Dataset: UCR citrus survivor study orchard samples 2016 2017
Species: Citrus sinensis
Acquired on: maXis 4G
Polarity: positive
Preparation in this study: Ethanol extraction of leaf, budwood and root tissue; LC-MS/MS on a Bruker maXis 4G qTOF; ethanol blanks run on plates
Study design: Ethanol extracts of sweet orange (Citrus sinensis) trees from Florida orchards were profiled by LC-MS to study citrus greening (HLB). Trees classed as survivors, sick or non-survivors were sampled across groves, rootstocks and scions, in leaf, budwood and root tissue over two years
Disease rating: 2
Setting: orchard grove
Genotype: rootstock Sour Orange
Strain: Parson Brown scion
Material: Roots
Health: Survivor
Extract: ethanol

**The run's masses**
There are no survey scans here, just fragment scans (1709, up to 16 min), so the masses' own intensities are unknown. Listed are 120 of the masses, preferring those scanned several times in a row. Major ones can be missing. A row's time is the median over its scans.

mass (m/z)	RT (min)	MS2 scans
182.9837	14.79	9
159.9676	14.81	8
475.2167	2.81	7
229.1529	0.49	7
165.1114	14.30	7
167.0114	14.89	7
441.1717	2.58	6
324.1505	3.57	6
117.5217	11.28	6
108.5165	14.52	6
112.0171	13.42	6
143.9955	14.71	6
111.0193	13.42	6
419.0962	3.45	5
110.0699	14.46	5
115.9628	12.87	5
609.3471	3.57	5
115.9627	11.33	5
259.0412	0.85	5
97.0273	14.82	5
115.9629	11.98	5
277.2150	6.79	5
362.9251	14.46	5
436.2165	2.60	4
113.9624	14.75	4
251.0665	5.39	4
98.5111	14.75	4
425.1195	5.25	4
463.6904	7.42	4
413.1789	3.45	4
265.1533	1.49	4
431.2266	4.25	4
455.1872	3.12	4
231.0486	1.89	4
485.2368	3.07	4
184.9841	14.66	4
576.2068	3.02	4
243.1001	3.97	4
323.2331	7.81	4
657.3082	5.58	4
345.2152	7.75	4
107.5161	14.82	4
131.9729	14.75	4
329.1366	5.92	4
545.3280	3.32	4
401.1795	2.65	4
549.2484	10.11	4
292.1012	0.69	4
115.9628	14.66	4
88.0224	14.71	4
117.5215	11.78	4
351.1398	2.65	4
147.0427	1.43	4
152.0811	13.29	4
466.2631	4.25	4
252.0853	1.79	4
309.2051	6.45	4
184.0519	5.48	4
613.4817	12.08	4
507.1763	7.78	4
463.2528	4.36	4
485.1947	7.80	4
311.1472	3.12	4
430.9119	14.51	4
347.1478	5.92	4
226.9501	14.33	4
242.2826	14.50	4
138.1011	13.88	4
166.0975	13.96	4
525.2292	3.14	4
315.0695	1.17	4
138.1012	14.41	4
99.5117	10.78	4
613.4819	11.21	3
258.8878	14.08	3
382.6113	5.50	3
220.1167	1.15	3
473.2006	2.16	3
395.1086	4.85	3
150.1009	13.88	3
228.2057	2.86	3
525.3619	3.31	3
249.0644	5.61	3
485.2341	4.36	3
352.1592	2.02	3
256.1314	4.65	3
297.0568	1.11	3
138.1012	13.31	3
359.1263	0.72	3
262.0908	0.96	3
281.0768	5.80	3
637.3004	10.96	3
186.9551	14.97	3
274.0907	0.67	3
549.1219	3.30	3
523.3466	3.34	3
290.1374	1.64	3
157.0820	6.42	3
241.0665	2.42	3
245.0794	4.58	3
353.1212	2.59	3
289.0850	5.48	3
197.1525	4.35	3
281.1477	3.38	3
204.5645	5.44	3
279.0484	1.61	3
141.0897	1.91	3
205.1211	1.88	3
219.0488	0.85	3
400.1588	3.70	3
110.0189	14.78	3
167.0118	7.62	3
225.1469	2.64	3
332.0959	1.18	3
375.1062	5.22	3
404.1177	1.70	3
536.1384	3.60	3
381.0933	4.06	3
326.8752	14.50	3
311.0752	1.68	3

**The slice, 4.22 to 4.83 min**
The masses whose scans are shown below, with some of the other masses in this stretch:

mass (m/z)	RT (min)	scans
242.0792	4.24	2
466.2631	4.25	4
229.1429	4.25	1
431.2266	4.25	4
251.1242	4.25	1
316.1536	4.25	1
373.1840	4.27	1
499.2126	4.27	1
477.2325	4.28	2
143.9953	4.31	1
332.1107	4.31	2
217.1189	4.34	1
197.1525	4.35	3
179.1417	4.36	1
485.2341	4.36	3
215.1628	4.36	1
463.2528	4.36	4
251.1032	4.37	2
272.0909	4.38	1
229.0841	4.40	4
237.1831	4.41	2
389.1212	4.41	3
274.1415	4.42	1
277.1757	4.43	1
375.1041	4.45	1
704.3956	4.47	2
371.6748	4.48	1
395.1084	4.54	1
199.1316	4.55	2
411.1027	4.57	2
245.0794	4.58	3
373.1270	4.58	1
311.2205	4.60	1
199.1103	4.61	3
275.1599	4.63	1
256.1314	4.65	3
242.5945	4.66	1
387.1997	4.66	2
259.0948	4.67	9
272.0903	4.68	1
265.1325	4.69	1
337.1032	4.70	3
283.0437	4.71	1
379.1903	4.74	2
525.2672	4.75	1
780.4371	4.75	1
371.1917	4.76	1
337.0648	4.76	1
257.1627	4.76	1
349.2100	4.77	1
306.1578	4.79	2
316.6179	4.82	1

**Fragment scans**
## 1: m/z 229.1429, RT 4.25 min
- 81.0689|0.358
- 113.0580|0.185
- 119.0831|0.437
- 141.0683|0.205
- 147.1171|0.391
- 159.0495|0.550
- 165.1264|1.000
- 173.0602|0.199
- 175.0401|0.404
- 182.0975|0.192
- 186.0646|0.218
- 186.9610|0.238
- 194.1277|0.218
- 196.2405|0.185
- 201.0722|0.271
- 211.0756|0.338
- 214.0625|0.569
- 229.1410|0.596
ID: Precursor loses CH2O2 + H2O to 165.1264. By mass alone: 165.1264 C11H17O+, 81.0689 C6H9+.

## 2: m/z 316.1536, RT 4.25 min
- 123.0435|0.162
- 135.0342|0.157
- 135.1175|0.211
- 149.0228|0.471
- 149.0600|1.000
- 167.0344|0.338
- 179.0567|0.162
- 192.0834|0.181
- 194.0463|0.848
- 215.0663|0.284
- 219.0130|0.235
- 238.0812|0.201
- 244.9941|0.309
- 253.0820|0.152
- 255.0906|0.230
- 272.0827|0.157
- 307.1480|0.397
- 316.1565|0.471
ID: By mass alone: 123.0435 C7H7O2+.

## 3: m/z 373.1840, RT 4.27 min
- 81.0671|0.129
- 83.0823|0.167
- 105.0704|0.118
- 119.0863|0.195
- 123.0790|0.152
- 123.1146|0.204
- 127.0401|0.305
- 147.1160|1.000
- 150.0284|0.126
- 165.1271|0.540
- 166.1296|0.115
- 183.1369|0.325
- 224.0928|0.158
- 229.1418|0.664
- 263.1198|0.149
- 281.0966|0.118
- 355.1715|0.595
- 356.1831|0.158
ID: Ion formula probably C18H29O8+.
Assigned peaks: 355.1715 = C18H27O7+ (loss of H2O); 229.1418 = C12H21O4+; 183.1369 = C11H19O2+; 165.1271 = C11H17O+; 147.1160 = C11H15+; 123.0790 = C8H11O+

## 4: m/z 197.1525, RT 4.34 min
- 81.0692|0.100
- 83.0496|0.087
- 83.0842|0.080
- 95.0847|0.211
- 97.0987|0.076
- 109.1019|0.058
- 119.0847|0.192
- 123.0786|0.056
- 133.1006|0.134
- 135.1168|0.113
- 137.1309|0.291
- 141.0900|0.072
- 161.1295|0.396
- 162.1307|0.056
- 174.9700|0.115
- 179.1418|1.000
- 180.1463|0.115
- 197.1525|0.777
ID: Ion formula C12H21O2+; adduct and structure open.
Assigned peaks: 197.1525 = C12H21O2+ (precursor); 179.1418 = C12H19O+ (loss of H2O); 141.0900 = C8H13O2+ (loss of C4H8); 137.1309 = C10H17+ (loss of C2H4O2); 133.1006 = C10H13+; 123.0786 = C8H11O+ (loss of C4H10O); 119.0847 = C9H11+; 95.0847 = C7H11+; 83.0842 = C6H11+; 81.0692 = C6H9+

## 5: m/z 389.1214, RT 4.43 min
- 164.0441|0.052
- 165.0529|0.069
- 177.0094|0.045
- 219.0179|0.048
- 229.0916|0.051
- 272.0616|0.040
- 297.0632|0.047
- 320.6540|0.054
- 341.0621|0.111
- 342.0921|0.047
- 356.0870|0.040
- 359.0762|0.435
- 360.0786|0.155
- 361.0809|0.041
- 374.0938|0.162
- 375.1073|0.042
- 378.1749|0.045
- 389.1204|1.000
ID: Likely formula C20H20O8 ([M+H]+, ion C20H21O8+).

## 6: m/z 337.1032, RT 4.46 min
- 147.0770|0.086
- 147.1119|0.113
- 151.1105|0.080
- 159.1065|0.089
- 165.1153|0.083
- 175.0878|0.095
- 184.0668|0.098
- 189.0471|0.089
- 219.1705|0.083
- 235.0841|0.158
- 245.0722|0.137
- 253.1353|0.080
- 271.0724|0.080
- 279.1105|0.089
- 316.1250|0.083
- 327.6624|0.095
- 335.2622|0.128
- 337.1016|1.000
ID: Ion formula probably C18H18NaO5+. This ion alone may not settle the call.

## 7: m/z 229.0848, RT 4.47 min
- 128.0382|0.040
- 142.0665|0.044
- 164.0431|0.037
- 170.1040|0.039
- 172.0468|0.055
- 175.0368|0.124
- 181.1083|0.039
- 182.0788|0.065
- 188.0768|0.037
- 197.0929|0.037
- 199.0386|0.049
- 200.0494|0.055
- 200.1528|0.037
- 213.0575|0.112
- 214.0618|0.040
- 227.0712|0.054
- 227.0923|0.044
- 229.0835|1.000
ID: Ion formula probably C14H13O3+.

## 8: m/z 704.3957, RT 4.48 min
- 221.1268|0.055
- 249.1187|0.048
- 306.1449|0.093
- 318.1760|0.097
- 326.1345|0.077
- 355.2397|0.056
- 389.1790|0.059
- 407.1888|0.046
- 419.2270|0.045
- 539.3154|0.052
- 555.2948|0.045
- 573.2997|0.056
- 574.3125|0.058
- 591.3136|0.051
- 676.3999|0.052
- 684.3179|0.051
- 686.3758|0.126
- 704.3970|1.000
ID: Precursor loses CO to 676.3999.

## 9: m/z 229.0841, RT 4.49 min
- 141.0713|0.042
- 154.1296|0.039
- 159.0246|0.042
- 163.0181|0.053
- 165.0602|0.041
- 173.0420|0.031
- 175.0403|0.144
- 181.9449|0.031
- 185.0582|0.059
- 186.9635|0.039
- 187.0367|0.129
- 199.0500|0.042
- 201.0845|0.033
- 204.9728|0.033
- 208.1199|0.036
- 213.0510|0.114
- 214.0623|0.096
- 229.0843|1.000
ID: Ion formula C14H13O3+; adduct and structure open.

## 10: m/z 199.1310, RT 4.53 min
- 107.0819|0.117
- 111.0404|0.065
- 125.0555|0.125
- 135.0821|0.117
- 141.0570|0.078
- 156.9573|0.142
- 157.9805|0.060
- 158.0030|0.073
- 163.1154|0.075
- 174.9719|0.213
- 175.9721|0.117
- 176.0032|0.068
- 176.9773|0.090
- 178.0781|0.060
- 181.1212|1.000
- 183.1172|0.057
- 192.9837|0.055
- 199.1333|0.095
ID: Precursor loses H2O to 181.1212. Formula candidates: C11H19O3+, score 0.25.

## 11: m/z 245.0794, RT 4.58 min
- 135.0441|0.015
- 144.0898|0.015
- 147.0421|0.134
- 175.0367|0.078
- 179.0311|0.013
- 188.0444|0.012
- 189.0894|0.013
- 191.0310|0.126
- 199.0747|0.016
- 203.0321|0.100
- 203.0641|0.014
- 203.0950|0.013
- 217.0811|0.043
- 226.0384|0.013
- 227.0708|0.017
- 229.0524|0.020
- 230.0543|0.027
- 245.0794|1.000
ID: Likely formula C14H12O4 ([M+H]+, ion C14H13O4+). Class: Coumarins and derivatives. A better scan would help confirm this.
Assigned peaks: 245.0794 = C14H13O4+ (precursor); 203.0321 = C11H7O4+ (loss of C3H6); 199.0747 = C13H11O2+ (loss of CH2O2); 189.0894 = C12H13O2+ (loss of C2O2); 175.0367 = C10H7O3+ (loss of C4H6O); 147.0421 = C9H7O2+ (loss of C5H6O2)

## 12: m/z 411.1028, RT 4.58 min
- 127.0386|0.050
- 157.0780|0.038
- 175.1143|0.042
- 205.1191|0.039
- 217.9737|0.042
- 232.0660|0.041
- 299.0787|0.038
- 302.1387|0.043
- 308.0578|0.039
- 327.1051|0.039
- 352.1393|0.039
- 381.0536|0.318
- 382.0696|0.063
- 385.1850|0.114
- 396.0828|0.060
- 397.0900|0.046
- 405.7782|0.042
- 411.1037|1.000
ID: Ion formula C20H20NaO8+; adduct and structure open.

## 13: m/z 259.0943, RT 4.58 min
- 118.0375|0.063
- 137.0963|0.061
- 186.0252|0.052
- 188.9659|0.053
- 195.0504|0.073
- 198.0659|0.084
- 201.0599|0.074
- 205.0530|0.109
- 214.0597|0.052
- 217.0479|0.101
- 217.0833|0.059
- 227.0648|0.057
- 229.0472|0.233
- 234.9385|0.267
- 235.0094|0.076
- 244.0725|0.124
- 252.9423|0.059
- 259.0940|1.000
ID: Ion formula C15H15O4+; adduct and structure open. A better scan would help confirm this.

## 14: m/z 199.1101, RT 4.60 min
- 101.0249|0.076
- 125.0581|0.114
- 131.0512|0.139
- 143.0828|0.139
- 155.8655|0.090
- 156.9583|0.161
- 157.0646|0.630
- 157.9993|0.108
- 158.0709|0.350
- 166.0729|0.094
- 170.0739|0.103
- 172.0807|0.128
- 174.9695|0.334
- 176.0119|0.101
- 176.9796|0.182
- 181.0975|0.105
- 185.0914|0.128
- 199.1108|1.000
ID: Ion formula C14H15O+; adduct and structure open. A better scan would help confirm this.

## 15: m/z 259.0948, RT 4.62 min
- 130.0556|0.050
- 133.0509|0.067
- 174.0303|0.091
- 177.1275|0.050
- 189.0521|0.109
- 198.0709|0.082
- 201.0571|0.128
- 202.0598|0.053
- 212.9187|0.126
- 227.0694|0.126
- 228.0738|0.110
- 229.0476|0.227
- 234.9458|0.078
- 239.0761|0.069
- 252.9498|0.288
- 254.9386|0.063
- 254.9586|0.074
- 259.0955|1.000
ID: Ion formula C15H15O4+; adduct and structure open.

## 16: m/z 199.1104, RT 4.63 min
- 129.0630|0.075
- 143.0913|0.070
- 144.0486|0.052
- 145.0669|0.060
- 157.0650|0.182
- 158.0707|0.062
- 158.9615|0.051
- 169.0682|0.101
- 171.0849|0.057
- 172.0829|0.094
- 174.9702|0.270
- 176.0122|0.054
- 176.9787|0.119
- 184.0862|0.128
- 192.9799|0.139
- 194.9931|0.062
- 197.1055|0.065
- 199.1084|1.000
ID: Unknown.

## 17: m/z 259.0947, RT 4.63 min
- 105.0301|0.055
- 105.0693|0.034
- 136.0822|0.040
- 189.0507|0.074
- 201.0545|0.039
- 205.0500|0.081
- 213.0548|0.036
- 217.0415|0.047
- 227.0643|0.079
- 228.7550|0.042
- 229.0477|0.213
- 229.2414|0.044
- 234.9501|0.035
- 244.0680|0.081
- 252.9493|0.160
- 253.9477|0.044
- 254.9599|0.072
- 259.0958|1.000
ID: Ion formula C15H15O4+; adduct and structure open.

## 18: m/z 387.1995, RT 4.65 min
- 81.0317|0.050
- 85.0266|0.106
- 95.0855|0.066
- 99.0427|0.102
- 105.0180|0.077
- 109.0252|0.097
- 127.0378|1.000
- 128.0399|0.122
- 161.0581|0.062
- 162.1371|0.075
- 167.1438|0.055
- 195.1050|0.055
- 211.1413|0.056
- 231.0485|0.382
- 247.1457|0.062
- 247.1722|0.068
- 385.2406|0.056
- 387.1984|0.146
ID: Ion formula probably C19H31O8+.
Assigned peaks: 387.1984 = C19H31O8+ (precursor); 231.0485 = C9H11O7+; 161.0581 = C10H9O2+; 127.0378 = C6H7O3+; 105.0180 = C3H5O4+; 99.0427 = C5H7O2+; 95.0855 = C7H11+

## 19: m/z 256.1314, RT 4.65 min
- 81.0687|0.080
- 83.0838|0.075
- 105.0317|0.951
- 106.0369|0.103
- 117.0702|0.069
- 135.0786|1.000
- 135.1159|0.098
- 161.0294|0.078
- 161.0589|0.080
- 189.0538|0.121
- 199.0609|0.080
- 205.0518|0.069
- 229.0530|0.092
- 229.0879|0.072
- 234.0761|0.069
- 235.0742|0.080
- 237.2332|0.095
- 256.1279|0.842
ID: By mass alone: 135.1159 C10H15+, 81.0687 C6H9+.

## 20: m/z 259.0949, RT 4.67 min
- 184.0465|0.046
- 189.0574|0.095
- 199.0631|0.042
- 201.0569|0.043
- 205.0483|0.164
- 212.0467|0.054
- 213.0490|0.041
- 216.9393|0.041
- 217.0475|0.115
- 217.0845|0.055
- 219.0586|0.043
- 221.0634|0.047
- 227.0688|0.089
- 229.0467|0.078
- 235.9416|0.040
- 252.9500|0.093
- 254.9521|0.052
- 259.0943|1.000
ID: Ion formula C15H15O4+; adduct and structure open.

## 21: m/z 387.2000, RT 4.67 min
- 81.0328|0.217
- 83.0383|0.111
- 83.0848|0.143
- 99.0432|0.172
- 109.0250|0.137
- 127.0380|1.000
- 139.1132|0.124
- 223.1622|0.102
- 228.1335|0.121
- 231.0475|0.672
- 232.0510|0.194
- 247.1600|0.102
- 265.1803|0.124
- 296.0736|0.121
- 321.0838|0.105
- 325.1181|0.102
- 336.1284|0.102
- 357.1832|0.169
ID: Ion formula probably C19H31O8+.
Assigned peaks: 231.0475 = C9H11O7+; 127.0380 = C6H7O3+; 99.0432 = C5H7O2+; 83.0848 = C6H11+; 81.0328 = C5H5O+

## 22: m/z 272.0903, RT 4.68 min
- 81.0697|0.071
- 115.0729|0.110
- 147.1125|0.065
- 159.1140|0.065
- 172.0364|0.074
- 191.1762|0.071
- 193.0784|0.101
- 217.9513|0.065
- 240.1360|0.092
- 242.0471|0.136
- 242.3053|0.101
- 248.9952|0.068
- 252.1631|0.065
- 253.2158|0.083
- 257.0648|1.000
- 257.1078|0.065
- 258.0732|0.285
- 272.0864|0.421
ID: Ion formula C15H14NO4+; adduct and structure open. A better scan would help confirm this. Much of the strong signal is not assigned to this ion.

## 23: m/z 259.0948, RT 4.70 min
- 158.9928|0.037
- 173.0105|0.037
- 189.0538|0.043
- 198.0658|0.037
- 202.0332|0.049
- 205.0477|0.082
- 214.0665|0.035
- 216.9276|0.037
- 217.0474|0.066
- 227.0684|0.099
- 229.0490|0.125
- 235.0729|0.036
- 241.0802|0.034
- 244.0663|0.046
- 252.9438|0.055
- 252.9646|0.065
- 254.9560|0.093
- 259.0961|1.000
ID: Precursor loses CH4O to 227.0684, C3H6 to 217.0474.

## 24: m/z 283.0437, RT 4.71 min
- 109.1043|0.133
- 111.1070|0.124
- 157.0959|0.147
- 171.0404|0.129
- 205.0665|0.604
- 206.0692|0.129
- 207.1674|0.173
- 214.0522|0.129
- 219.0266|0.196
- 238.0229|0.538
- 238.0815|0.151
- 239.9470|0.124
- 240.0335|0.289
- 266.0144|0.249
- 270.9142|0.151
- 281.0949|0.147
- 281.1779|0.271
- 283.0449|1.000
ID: Precursor loses CH3NO to 238.0229, CH2O2 + H2O to 219.0266.

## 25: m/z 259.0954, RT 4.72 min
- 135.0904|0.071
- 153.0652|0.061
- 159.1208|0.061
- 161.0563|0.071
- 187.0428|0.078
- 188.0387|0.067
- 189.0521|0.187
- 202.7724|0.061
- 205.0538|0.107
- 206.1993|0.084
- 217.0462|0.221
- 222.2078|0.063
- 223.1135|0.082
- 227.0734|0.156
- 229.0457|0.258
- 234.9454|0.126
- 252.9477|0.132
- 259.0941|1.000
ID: Ion formula C15H15O4+; adduct and structure open. A better scan would help confirm this.

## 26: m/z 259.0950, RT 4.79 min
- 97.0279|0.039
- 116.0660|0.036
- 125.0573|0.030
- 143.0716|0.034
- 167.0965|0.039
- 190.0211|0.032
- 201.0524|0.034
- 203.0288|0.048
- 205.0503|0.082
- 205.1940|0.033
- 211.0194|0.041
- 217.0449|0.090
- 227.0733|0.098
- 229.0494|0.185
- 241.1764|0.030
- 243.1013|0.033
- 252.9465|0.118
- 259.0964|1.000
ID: By mass alone: 97.0279 C5H5O2+.

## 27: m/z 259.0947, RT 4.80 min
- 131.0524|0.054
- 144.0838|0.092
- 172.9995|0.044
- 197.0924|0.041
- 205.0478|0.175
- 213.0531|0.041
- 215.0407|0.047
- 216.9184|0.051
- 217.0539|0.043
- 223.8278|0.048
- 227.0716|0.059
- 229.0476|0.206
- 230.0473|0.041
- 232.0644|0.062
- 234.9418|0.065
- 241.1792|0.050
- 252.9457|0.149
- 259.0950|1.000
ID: Ion formula C15H15O4+; adduct and structure open.

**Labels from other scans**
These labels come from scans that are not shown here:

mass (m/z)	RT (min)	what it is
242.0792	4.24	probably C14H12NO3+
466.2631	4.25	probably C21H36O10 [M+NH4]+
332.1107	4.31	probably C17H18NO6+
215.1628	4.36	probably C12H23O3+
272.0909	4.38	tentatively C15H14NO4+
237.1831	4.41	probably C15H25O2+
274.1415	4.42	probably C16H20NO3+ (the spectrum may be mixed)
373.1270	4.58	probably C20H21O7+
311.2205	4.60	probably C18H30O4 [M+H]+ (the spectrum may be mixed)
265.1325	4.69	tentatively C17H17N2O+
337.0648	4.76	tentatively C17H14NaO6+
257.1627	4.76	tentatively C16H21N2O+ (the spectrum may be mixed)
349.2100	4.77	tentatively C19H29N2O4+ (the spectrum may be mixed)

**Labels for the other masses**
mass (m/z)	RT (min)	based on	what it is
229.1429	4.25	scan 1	no label
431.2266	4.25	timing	probably [M+H-H2O]+ of the molecule that gives 466.2631 (C21H36O10)
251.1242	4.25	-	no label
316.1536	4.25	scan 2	no label
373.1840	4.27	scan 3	tentatively C18H29O8+
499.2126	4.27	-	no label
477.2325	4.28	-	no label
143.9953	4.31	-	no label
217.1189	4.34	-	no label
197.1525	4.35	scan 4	C12H21O2+
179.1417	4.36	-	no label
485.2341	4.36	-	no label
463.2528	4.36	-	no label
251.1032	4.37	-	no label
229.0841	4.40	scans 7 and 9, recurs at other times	tentatively C14H13O3+ (perhaps background, or a peak's tail)
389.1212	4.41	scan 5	probably C20H20O8 [M+H]+
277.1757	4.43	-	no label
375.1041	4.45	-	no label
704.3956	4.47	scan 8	no label
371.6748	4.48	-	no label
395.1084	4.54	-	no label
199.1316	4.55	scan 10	no label
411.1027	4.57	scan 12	probably C20H20NaO8+
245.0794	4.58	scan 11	probably C14H12O4 [M+H]+
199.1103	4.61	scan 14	probably C14H15O+
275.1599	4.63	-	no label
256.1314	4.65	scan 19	no label
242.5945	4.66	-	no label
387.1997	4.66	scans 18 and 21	tentatively C19H31O8+
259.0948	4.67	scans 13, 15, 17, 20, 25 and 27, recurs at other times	probably C15H15O4+ (perhaps background, or a peak's tail)
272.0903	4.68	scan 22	probably C15H14NO4+ (the spectrum may be mixed)
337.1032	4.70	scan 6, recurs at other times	tentatively C18H18NaO5+ (perhaps background, or a peak's tail)
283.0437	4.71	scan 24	no label
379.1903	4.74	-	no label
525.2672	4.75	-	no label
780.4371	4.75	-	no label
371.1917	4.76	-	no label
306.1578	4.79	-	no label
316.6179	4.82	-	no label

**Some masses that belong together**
- At 4.25 min, 2 masses probably come from one molecule, C21H36O10: 466.2631 [M+NH4]+ and 431.2266 [M+H-H2O]+.